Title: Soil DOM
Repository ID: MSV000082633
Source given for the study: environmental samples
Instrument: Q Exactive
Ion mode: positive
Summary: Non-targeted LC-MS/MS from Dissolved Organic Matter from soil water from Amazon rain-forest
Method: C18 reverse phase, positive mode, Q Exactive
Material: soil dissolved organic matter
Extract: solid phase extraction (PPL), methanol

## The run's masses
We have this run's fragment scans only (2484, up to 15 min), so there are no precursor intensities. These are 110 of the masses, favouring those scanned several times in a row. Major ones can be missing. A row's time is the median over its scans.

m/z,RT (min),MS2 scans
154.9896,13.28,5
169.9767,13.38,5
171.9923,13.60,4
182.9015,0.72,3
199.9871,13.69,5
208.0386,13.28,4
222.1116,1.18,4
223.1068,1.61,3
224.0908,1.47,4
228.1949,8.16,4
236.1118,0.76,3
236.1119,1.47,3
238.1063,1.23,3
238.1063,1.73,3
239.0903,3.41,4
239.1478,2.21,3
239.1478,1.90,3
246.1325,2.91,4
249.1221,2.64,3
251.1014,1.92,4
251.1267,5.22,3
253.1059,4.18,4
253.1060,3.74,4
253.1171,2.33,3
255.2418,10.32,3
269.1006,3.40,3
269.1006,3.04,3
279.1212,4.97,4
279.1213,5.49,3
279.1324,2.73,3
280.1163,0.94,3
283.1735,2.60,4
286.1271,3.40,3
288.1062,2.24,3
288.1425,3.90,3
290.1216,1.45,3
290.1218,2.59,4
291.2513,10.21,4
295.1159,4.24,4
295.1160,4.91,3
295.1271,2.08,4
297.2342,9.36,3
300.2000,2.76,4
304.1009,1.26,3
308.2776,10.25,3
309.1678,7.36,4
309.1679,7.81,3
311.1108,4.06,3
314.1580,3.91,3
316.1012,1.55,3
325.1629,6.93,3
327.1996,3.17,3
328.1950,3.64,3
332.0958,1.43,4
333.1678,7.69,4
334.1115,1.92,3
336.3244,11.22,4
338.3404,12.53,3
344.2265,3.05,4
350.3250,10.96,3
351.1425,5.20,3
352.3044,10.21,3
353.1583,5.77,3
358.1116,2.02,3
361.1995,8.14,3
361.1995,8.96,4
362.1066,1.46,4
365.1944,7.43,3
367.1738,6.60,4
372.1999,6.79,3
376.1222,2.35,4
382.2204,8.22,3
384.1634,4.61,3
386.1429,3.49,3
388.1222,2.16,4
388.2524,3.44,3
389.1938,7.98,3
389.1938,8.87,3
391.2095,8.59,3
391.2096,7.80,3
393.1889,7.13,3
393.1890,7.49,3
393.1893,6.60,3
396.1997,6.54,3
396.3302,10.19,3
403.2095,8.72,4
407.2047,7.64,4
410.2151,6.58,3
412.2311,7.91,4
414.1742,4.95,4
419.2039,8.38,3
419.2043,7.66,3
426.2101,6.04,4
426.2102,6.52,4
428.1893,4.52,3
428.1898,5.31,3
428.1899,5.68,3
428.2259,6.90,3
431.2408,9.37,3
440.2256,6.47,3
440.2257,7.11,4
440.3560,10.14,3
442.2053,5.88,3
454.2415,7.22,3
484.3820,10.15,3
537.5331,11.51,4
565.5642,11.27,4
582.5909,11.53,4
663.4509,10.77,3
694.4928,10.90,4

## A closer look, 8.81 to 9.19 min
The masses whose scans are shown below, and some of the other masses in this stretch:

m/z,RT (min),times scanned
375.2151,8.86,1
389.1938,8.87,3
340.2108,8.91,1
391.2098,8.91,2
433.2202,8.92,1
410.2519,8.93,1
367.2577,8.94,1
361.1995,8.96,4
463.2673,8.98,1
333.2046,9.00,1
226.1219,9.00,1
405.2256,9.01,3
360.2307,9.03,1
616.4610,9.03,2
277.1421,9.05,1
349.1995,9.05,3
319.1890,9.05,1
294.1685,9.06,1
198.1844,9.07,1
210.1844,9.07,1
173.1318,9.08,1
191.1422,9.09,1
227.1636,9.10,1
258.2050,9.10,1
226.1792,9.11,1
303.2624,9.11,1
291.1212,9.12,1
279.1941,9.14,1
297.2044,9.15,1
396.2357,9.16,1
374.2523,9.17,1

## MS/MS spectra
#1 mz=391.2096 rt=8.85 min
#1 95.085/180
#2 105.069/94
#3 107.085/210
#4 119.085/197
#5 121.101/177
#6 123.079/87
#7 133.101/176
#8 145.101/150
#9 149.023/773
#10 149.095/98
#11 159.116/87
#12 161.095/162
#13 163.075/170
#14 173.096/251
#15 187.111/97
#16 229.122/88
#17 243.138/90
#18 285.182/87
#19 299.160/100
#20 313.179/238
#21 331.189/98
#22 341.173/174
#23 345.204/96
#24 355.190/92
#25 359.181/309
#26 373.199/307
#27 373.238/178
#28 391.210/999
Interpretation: [M+H]+ of C22H30O6; best candidate, uncertain: Neoquassin, COC1=CC(C)C2CC3OC(O)CC4C(C)=C(OC)C(=O)C(C2(C)C1=O)C34C. (p = 0.59). Class: Prenol lipids.
Fragment ions: 391.210 = C22H31O6+ precursor | 373.199 = C22H29O5+ (loss of H2O) | 355.190 = C22H27O4+ (loss of 2 H2O) | 345.204 = C21H29O4+ (loss of CH2O2) | 341.173 = C21H25O4+ | 331.189 = C20H27O4+ (loss of C2H4O2) | 313.179 = C20H25O3+ (loss of C2H6O3) | 243.138 = C16H19O2+ | 229.122 = C15H17O2+ | 187.111 = C13H15O+ | 173.096 = C12H13O+ | 163.075 = C10H11O2+ | 161.095 = C11H13O+ | 159.116 = C12H15+ | 149.095 = C10H13O+ | 149.023 = C8H5O3+ | 145.101 = C11H13+ | 133.101 = C10H13+ | 123.079 = C8H11O+ | 121.101 = C9H13+ | 119.085 = C9H11+ | 107.085 = C8H11+ | 105.069 = C8H9+ | 95.085 = C7H11+
Ranked candidates for C22H30O6 [M+H]+: 59% Neoquassin, COC1=CC(C)C2CC3OC(O)CC4C(C)=C(OC)C(=O)C(C2(C)C1=O)C34C | 6% Picrasin D, COC1=CC(C)C2CC3OC(=O)CC4C(C)C5OCOC5C(C2(C)C1=O)C34C | 35% something else

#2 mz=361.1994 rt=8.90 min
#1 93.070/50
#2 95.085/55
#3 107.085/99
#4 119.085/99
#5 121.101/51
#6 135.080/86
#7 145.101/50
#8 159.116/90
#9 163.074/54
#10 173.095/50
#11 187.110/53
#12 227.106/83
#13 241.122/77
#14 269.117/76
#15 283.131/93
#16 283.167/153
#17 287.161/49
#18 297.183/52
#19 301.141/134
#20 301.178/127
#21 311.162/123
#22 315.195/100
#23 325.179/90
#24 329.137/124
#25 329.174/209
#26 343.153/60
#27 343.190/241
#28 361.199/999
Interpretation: Ion formula C21H29O5+; adduct and structure open. (p = 1.00).
Fragment ions: 361.199 = C21H29O5+ precursor | 343.190 = C21H27O4+ (loss of H2O) | 329.174 = C20H25O4+ (loss of CH4O) | 325.179 = C21H25O3+ (loss of 2 H2O) | 315.195 = C20H27O3+ (loss of CH2O2) | 311.162 = C20H23O3+ | 301.178 = C19H25O3+ (loss of C2H4O2) | 241.122 = C16H17O2+ | 227.106 = C15H15O2+ | 187.110 = C13H15O+ | 173.095 = C12H13O+ | 163.074 = C10H11O2+ | 159.116 = C12H15+ | 145.101 = C11H13+ | 135.080 = C9H11O+ | 121.101 = C9H13+ | 119.085 = C9H11+ | 107.085 = C8H11+ | 95.085 = C7H11+ | 93.070 = C7H9+

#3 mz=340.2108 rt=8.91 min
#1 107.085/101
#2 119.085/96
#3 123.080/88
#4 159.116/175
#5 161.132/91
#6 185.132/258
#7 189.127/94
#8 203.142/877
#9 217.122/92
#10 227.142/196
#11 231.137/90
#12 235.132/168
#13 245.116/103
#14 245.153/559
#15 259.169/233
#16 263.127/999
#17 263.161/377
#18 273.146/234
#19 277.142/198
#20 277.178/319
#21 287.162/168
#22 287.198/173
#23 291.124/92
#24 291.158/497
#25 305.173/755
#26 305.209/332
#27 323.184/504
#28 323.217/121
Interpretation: Tentative composition C18H30NO5+. (p = 0.81).
Fragment ions: 323.184 = C18H27O5+ (loss of NH3) | 305.173 = C18H25O4+ (loss of H2O + NH3) | 291.158 = C17H23O4+ | 287.162 = C18H23O3+ (loss of 2 H2O + NH3) | 277.178 = C17H25O3+ (loss of CH5NO2) | 277.142 = C16H21O4+ | 263.127 = C15H19O4+ | 259.169 = C17H23O2+ | 245.153 = C16H21O2+ | 245.116 = C15H17O3+ | 235.132 = C14H19O3+ | 231.137 = C15H19O2+ | 227.142 = C16H19O+ | 203.142 = C14H19O+ | 189.127 = C13H17O+ | 185.132 = C14H17+ | 161.132 = C12H17+ | 159.116 = C12H15+ | 123.080 = C8H11O+ | 119.085 = C9H11+ | 107.085 = C8H11+

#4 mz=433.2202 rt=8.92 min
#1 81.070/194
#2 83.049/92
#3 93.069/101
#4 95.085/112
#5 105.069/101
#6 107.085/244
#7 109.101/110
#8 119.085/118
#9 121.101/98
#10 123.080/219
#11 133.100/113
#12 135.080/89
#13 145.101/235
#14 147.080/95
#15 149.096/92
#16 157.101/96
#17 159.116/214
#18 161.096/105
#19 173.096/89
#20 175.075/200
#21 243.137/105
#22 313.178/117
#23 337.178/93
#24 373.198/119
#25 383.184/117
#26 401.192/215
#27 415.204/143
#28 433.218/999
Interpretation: Ion formula C24H33O7+; adduct and structure open. (p = 1.00).
Fragment ions: 433.218 = C24H33O7+ precursor | 383.184 = C23H27O5+ | 373.198 = C22H29O5+ (loss of C2H4O2) | 337.178 = C22H25O3+ | 313.178 = C20H25O3+ | 243.137 = C16H19O2+ | 175.075 = C11H11O2+ | 173.096 = C12H13O+ | 161.096 = C11H13O+ | 159.116 = C12H15+ | 157.101 = C12H13+ | 149.096 = C10H13O+ | 147.080 = C10H11O+ | 145.101 = C11H13+ | 135.080 = C9H11O+ | 133.100 = C10H13+ | 123.080 = C8H11O+ | 121.101 = C9H13+ | 119.085 = C9H11+ | 109.101 = C8H13+ | 107.085 = C8H11+ | 105.069 = C8H9+ | 95.085 = C7H11+ | 93.069 = C7H9+ | 83.049 = C5H7O+ | 81.070 = C6H9+
Ranked candidates for C24H32O7 [M+H]+: 8% Chrolactomycin, C=C1C(=O)C2(OC)C(=O)OC34CC(C)C(C(=O)O)=CC3CCCC(C)CC(C)C1OC24 | 5% Atranone T, CC1=CCC2=C(C(C)C)C(O)C(=O)OC2(C)CCC(C)=C2OC(=O)C3C2C1OC3(C)O | 87% something else

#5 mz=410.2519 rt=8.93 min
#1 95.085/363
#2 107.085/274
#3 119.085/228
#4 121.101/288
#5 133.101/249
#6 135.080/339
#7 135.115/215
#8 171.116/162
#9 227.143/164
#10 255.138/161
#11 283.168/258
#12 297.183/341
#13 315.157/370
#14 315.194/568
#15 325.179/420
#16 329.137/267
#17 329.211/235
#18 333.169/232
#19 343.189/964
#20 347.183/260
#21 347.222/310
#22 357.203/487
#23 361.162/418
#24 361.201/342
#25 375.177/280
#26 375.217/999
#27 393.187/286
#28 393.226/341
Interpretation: Likely formula C22H32O6 ([M+NH4]+, ion C22H36NO6+). (p = 0.97).
Fragment ions: 393.226 = C22H33O6+ (loss of NH3) | 361.201 = C21H29O5+ | 347.183 = C20H27O5+ | 343.189 = C21H27O4+ | 333.169 = C19H25O5+ | 329.211 = C21H29O3+ | 325.179 = C21H25O3+ | 315.194 = C20H27O3+ | 315.157 = C19H23O4+ | 297.183 = C20H25O2+ | 283.168 = C19H23O2+ | 171.116 = C13H15+ | 135.080 = C9H11O+ | 133.101 = C10H13+ | 121.101 = C9H13+ | 119.085 = C9H11+ | 107.085 = C8H11+ | 95.085 = C7H11+

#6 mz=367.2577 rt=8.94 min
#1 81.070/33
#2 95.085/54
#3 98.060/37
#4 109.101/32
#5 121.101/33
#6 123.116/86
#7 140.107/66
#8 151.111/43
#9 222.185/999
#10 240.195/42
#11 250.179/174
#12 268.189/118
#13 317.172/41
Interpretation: Likely formula C20H34N2O4 ([M+H]+, ion C20H35N2O4+). (p = 0.79).
Fragment ions: 268.189 = C15H26NO3+ (loss of C5H9NO) | 250.179 = C15H24NO2+ | 240.195 = C14H26NO2+ | 222.185 = C14H24NO+ | 151.111 = C10H15O+ | 140.107 = C8H14NO+ | 123.116 = C9H15+ | 95.085 = C7H11+

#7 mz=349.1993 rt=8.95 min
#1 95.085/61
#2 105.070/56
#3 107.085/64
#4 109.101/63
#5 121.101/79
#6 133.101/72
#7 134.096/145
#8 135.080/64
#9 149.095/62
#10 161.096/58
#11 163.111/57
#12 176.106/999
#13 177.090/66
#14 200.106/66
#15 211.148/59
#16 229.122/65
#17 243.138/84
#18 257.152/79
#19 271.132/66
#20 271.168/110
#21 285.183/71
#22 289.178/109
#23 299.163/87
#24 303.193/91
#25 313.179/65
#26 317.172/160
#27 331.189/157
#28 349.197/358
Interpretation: Likely formula C20H28O5 ([M+H]+, ion C20H29O5+).

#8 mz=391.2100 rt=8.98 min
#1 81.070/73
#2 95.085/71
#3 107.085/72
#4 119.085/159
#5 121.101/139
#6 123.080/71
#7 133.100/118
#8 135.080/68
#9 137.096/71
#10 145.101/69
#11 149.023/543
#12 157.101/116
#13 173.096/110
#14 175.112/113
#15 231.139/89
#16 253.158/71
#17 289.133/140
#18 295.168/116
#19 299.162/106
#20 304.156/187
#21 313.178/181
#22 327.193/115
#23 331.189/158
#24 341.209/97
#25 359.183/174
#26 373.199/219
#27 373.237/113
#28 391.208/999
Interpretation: Likely formula C22H30O6 ([M+H]+, ion C22H31O6+). (p = 0.84).
Fragment ions: 391.208 = C22H31O6+ precursor | 373.199 = C22H29O5+ (loss of H2O) | 359.183 = C21H27O5+ (loss of CH4O) | 331.189 = C20H27O4+ (loss of C2H4O2) | 327.193 = C21H27O3+ (loss of CH2O2 + H2O) | 313.178 = C20H25O3+ (loss of C2H6O3) | 299.162 = C19H23O3+ (loss of C3H8O3) | 295.168 = C20H23O2+ | 253.158 = C18H21O+ | 175.112 = C12H15O+ | 173.096 = C12H13O+ | 157.101 = C12H13+ | 149.023 = C8H5O3+ | 145.101 = C11H13+ | 137.096 = C9H13O+ | 135.080 = C9H11O+ | 133.100 = C10H13+ | 123.080 = C8H11O+ | 121.101 = C9H13+ | 119.085 = C9H11+ | 107.085 = C8H11+ | 95.085 = C7H11+ | 81.070 = C6H9+
Ranked candidates for C22H30O6 [M+H]+: 37% Neoquassin, COC1=CC(C)C2CC3OC(O)CC4C(C)=C(OC)C(=O)C(C2(C)C1=O)C34C | 63% something else

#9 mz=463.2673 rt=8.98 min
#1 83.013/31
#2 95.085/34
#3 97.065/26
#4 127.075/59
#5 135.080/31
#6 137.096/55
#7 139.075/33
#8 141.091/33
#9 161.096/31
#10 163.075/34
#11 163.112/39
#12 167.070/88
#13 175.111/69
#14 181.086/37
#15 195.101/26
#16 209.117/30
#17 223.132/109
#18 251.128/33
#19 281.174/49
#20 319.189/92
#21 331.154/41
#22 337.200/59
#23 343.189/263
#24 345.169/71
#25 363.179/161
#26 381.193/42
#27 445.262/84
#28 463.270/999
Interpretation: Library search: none. No formula scored well. Small ions: 141.091 C8H13O2+, 139.075 C8H11O2+, 137.096 C9H13O+, 135.080 C9H11O+, 127.075 C7H11O2+, 97.065 C6H9O+, 95.085 C7H11+, 83.013 C4H3O2+.

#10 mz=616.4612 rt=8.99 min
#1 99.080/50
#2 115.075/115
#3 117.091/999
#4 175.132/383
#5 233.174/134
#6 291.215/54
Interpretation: PPG (10), CC(O)COC(C)COC(C)COC(C)COC(C)COC(C)COC(C)COC(C)COC(C)COC(C)CO or a close isomer (C30H62O11, [M+NH4]+). (p = 0.94). Class: Organooxygen compounds.
Fragment ions: 291.215 = C15H31O5+ | 233.174 = C12H25O4+ | 175.132 = C9H19O3+ | 117.091 = C6H13O2+ | 115.075 = C6H11O2+ | 99.080 = C6H11O+
Ranked candidates for C30H62O11 [M+NH4]+: 48% PPG (10), CC(O)COC(C)COC(C)COC(C)COC(C)COC(C)COC(C)COC(C)COC(C)COC(C)CO | 10% CC(O)COC(C)COC(C)COC(C)COC(C)COCC(C)OCC(C)OCC(C)OCC(C)OCC(C)O | 42% something else

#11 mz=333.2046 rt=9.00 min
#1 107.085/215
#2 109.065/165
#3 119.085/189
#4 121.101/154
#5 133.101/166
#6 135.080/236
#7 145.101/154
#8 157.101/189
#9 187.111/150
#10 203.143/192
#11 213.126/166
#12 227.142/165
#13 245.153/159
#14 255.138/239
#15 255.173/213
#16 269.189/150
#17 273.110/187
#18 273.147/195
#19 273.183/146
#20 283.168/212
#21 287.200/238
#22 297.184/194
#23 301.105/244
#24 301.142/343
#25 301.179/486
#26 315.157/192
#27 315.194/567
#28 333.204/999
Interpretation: Ion formula C20H29O4+; adduct and structure open. (p = 0.99).
Fragment ions: 333.204 = C20H29O4+ precursor | 315.194 = C20H27O3+ (loss of H2O) | 301.179 = C19H25O3+ (loss of CH4O) | 297.184 = C20H25O2+ (loss of 2 H2O) | 287.200 = C19H27O2+ (loss of CH2O2) | 283.168 = C19H23O2+ | 273.183 = C18H25O2+ (loss of C2H4O2) | 273.147 = C17H21O3+ (loss of C3H8O) | 269.189 = C19H25O+ (loss of CH2O2 + H2O) | 255.173 = C18H23O+ (loss of C2H6O3) | 245.153 = C16H21O2+ (loss of C4H8O2) | 227.142 = C16H19O+ | 213.126 = C15H17O+ | 203.143 = C14H19O+ | 187.111 = C13H15O+ | 157.101 = C12H13+ | 145.101 = C11H13+ | 135.080 = C9H11O+ | 133.101 = C10H13+ | 121.101 = C9H13+ | 119.085 = C9H11+ | 109.065 = C7H9O+ | 107.085 = C8H11+

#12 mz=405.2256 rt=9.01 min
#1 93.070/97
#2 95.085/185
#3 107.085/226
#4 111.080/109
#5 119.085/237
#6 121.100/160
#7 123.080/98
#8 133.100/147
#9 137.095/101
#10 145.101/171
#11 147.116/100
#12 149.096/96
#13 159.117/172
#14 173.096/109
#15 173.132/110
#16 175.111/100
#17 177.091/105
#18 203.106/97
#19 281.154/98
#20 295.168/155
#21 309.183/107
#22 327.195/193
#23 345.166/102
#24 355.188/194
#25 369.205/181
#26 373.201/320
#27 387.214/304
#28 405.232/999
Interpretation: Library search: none. No formula scored well. Precursor loses H2O to 387.214, 2 H2O to 369.205. Small ions: 173.132 C13H17+, 149.096 C10H13O+, 147.116 C11H15+, 145.101 C11H13+, 137.095 C9H13O+, 123.080 C8H11O+, 121.100 C9H13+, 119.085 C9H11+, 111.080 C7H11O+, 107.085 C8H11+, 95.085 C7H11+, 93.070 C7H9+.

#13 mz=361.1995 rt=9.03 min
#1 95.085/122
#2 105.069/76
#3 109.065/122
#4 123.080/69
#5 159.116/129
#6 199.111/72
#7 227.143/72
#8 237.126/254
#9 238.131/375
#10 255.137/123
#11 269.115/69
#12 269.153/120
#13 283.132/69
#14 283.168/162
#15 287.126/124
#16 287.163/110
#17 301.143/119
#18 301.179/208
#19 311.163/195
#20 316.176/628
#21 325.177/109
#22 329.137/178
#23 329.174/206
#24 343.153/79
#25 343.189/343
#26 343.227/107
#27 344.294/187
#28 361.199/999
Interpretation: Ion formula C21H29O5+; adduct and structure open. A better scan would help confirm this. (p = 0.97).
Fragment ions: 361.199 = C21H29O5+ precursor | 343.189 = C21H27O4+ (loss of H2O) | 329.174 = C20H25O4+ (loss of CH4O) | 325.177 = C21H25O3+ (loss of 2 H2O) | 311.163 = C20H23O3+ | 301.179 = C19H25O3+ (loss of C2H4O2) | 301.143 = C18H21O4+ (loss of C3H8O) | 287.163 = C18H23O3+ (loss of C3H6O2) | 287.126 = C17H19O4+ (loss of C4H10O) | 283.168 = C19H23O2+ (loss of C2H6O3) | 283.132 = C18H19O3+ | 269.153 = C18H21O2+ (loss of C3H8O3) | 255.137 = C17H19O2+ | 227.143 = C16H19O+ | 199.111 = C14H15O+ | 159.116 = C12H15+ | 123.080 = C8H11O+ | 109.065 = C7H9O+ | 105.069 = C8H9+ | 95.085 = C7H11+

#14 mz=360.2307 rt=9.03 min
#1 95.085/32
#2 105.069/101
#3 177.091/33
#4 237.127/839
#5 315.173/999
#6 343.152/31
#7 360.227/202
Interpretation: Ion formula C25H30NO+; adduct and structure open. (p = 1.00). Class: Benzene and substituted derivatives.
Fragment ions: 360.227 = C25H30NO+ precursor | 315.173 = C23H23O+ (loss of C2H7N) | 237.127 = C17H17O+ | 105.069 = C8H9+

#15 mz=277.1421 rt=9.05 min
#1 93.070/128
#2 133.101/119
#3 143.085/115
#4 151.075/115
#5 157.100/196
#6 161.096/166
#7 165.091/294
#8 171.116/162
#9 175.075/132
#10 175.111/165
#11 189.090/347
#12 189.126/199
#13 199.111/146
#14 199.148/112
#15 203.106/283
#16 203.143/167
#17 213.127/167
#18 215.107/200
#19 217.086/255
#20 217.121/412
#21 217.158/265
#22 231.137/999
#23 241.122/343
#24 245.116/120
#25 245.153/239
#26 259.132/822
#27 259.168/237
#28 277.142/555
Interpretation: Ion formula C16H21O4+; adduct and structure open. (p = 1.00).
Fragment ions: 277.142 = C16H21O4+ precursor | 259.132 = C16H19O3+ (loss of H2O) | 245.116 = C15H17O3+ (loss of CH4O) | 241.122 = C16H17O2+ (loss of 2 H2O) | 231.137 = C15H19O2+ (loss of CH2O2) | 217.121 = C14H17O2+ (loss of C2H4O2) | 217.086 = C13H13O3+ (loss of C3H8O) | 215.107 = C14H15O2+ (loss of C2H6O2) | 213.127 = C15H17O+ (loss of CH2O2 + H2O) | 203.143 = C14H19O+ (loss of C2H2O3) | 203.106 = C13H15O2+ (loss of C3H6O2) | 199.148 = C15H19+ (loss of CH2O4) | 199.111 = C14H15O+ (loss of C2H6O3) | 189.126 = C13H17O+ (loss of C3H4O3) | 189.090 = C12H13O2+ (loss of C4H8O2) | 175.111 = C12H15O+ | 175.075 = C11H11O2+ | 171.116 = C13H15+ | 165.091 = C10H13O2+ | 161.096 = C11H13O+ | 157.100 = C12H13+ | 151.075 = C9H11O2+ | 143.085 = C11H11+ | 133.101 = C10H13+ | 93.070 = C7H9+

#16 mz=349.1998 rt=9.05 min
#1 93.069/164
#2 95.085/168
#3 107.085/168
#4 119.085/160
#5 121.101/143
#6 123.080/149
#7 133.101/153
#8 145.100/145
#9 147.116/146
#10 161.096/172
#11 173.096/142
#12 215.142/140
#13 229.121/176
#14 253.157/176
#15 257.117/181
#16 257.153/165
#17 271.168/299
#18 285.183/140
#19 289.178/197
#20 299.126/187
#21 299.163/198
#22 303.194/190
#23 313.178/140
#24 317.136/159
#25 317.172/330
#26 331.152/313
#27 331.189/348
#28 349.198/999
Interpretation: Likely formula C20H28O5 ([M+H]+, ion C20H29O5+). (p = 0.75).
Fragment ions: 349.198 = C20H29O5+ precursor | 331.189 = C20H27O4+ (loss of H2O) | 313.178 = C20H25O3+ (loss of 2 H2O) | 303.194 = C19H27O3+ (loss of CH2O2) | 299.163 = C19H23O3+ | 289.178 = C18H25O3+ (loss of C2H4O2) | 285.183 = C19H25O2+ (loss of CH2O2 + H2O) | 271.168 = C18H23O2+ (loss of C2H6O3) | 257.153 = C17H21O2+ (loss of C3H8O3) | 253.157 = C18H21O+ | 229.121 = C15H17O2+ | 215.142 = C15H19O+ | 173.096 = C12H13O+ | 161.096 = C11H13O+ | 147.116 = C11H15+ | 145.100 = C11H13+ | 133.101 = C10H13+ | 123.080 = C8H11O+ | 121.101 = C9H13+ | 119.085 = C9H11+ | 107.085 = C8H11+ | 95.085 = C7H11+ | 93.069 = C7H9+

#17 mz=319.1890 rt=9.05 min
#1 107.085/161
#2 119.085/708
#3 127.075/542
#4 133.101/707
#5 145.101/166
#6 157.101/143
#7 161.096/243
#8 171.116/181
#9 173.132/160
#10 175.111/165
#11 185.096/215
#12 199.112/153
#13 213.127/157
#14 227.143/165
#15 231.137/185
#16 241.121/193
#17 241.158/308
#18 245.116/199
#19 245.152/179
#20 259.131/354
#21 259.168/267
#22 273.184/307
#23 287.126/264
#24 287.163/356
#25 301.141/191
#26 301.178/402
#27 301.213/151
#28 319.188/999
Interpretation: Ion formula C19H27O4+; adduct and structure open. (p = 1.00).
Fragment ions: 319.188 = C19H27O4+ precursor | 301.178 = C19H25O3+ (loss of H2O) | 287.163 = C18H23O3+ (loss of CH4O) | 273.184 = C18H25O2+ (loss of CH2O2) | 259.168 = C17H23O2+ (loss of C2H4O2) | 259.131 = C16H19O3+ (loss of C3H8O) | 245.152 = C16H21O2+ (loss of C3H6O2) | 245.116 = C15H17O3+ (loss of C4H10O) | 241.158 = C17H21O+ (loss of C2H6O3) | 241.121 = C16H17O2+ | 231.137 = C15H19O2+ (loss of C4H8O2) | 213.127 = C15H17O+ | 199.112 = C14H15O+ | 185.096 = C13H13O+ | 175.111 = C12H15O+ | 173.132 = C13H17+ | 171.116 = C13H15+ | 161.096 = C11H13O+ | 157.101 = C12H13+ | 145.101 = C11H13+ | 133.101 = C10H13+ | 127.075 = C7H11O2+ | 119.085 = C9H11+ | 107.085 = C8H11+

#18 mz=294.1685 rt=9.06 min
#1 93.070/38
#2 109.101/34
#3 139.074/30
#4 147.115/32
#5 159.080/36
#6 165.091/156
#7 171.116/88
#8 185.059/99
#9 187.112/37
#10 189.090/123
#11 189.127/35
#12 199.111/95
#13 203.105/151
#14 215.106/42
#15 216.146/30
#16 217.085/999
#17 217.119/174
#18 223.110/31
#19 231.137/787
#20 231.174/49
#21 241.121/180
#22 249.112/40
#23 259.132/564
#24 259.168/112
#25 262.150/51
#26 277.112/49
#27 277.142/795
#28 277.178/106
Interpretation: Likely formula C16H20O4 ([M+NH4]+, ion C16H24NO4+). (p = 0.94).
Fragment ions: 277.142 = C16H21O4+ (loss of NH3) | 259.132 = C16H19O3+ (loss of H2O + NH3) | 241.121 = C16H17O2+ (loss of 2 H2O + NH3) | 231.137 = C15H19O2+ (loss of CH5NO2) | 217.085 = C13H13O3+ | 215.106 = C14H15O2+ | 203.105 = C13H15O2+ (loss of C3H9NO2) | 199.111 = C14H15O+ | 189.090 = C12H13O2+ | 171.116 = C13H15+ | 165.091 = C10H13O2+
Ranked candidates for C16H20O4 [M+NH4]+: 24% CC1=C(C)C(=O)C(CCC2(C)CCC(=O)O2)=C(C)C1=O | 16% CC(=CCC1=C(C)C(=O)C(C)=C(C)C1=O)CCC(=O)O | 60% something else

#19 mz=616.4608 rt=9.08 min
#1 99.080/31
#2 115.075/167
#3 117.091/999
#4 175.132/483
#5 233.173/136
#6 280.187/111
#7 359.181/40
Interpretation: PPG (10), CC(O)COC(C)COC(C)COC(C)COC(C)COC(C)COC(C)COC(C)COC(C)COC(C)CO or a close isomer (C30H62O11, [M+NH4]+). (p = 0.93). Class: Organooxygen compounds.
Fragment ions: 233.173 = C12H25O4+ | 175.132 = C9H19O3+ | 117.091 = C6H13O2+ | 115.075 = C6H11O2+
Ranked candidates for C30H62O11 [M+NH4]+: 47% PPG (10), CC(O)COC(C)COC(C)COC(C)COC(C)COC(C)COC(C)COC(C)COC(C)COC(C)CO | 10% CC(O)COC(C)COC(C)COC(C)COC(C)COCC(C)OCC(C)OCC(C)OCC(C)OCC(C)O | 43% something else

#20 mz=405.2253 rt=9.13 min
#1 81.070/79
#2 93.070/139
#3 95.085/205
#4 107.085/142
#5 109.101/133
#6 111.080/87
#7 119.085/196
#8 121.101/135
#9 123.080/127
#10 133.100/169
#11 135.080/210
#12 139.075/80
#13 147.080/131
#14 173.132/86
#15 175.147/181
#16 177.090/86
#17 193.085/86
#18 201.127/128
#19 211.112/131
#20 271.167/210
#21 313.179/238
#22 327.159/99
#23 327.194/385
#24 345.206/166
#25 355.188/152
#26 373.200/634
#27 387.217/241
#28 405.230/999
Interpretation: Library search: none. No formula scored well. Precursor loses CH4O to 373.200. Small ions: 173.132 C13H17+, 139.075 C8H11O2+, 135.080 C9H11O+, 133.100 C10H13+, 123.080 C8H11O+, 121.101 C9H13+, 119.085 C9H11+, 111.080 C7H11O+, 109.101 C8H13+, 107.085 C8H11+, 95.085 C7H11+, 93.070 C7H9+, 81.070 C6H9+.

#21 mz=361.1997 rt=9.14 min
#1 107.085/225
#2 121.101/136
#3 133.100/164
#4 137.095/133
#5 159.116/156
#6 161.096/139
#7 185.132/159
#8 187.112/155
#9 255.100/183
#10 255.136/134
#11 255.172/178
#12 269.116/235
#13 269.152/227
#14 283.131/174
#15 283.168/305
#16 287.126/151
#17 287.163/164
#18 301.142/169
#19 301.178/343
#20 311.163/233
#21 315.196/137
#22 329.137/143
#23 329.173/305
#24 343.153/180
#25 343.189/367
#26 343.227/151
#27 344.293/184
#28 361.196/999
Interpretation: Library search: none. Tentative formulas, best first: C21H29O5+, score 0.88. Under C21H29O5+: peaks explained: 343.189 C21H27O4+, 329.173 C20H25O4+, 311.163 C20H23O3+, 301.178 C19H25O3+, 301.142 C18H21O4+, 287.163 C18H23O3+, 287.126 C17H19O4+, 283.168 C19H23O2+, 269.152 C18H21O2+, 255.172 C18H23O+, 255.136 C17H19O2+, 187.112 C13H15O+, 185.132 C14H17+, 161.096 C11H13O+, 159.116 C12H15+, 137.095 C9H13O+, 133.100 C10H13+, 121.101 C9H13+, 107.085 C8H11+. Precursor loses H2O to 343.189, CH4O to 329.173, C2H4O2 to 301.178.

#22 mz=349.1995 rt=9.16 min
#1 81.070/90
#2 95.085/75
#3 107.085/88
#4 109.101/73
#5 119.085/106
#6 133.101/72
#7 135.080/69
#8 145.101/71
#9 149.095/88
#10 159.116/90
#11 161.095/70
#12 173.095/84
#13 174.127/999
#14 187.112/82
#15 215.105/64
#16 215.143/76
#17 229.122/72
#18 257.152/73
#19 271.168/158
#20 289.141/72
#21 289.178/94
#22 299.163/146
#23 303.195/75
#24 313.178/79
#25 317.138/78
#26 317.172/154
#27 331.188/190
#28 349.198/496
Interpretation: Likely formula C20H28O5 ([M+H]+, ion C20H29O5+).

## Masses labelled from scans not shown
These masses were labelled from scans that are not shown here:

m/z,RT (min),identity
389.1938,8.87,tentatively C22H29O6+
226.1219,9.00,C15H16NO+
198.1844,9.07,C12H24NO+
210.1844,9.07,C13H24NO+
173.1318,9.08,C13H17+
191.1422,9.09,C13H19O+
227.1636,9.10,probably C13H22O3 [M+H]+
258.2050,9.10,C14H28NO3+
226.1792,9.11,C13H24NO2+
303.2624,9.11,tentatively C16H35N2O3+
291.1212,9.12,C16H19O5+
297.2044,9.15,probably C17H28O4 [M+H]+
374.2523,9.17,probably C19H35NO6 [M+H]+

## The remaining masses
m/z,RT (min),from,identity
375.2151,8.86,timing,probably [M+H-H2O]+ of the molecule that gives 410.2519 (C22H32O6)
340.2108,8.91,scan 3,tentatively C18H30NO5+
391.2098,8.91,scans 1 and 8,"tentatively Neoquassin, C22H30O6 [M+H]+"
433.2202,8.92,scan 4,C24H33O7+
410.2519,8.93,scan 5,probably C22H32O6 [M+NH4]+
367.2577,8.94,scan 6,probably C20H34N2O4 [M+H]+
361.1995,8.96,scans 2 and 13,C21H29O5+
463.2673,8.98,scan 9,unassigned
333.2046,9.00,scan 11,C20H29O4+
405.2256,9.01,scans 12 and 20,unassigned
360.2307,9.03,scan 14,C25H30NO+
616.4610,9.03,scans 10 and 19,"PPG (10) or an isomer, C30H62O11 [M+NH4]+, usually a lab contaminant"
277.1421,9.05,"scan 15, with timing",probably [M+H]+ of the molecule that gives 294.1685 (C16H20O4)
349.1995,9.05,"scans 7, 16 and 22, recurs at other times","probably C20H28O5 [M+H]+ (perhaps background, or a peak's tail)"
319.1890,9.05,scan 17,C19H27O4+
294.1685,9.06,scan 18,probably C16H20O4 [M+NH4]+
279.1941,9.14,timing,probably [M+H-H2O]+ of the molecule that gives 297.2044 (C17H28O4)
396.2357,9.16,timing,probably [M+Na]+ of the molecule that gives 374.2523 (C19H35NO6)

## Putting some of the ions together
- At 8.93 min, 2 masses probably come from one molecule, C22H32O6: 410.2519 [M+NH4]+ and 375.2151 [M+H-H2O]+.
- At 9.06 min, 2 masses probably come from one molecule, C16H20O4: 294.1685 [M+NH4]+ and 277.1421 [M+H]+.
- At 9.15 min, 2 masses probably come from one molecule, C17H28O4: 297.2044 [M+H]+ and 279.1941 [M+H-H2O]+.
- At 9.17 min, 2 masses probably come from one molecule, C19H35NO6: 374.2523 [M+H]+ and 396.2357 [M+Na]+.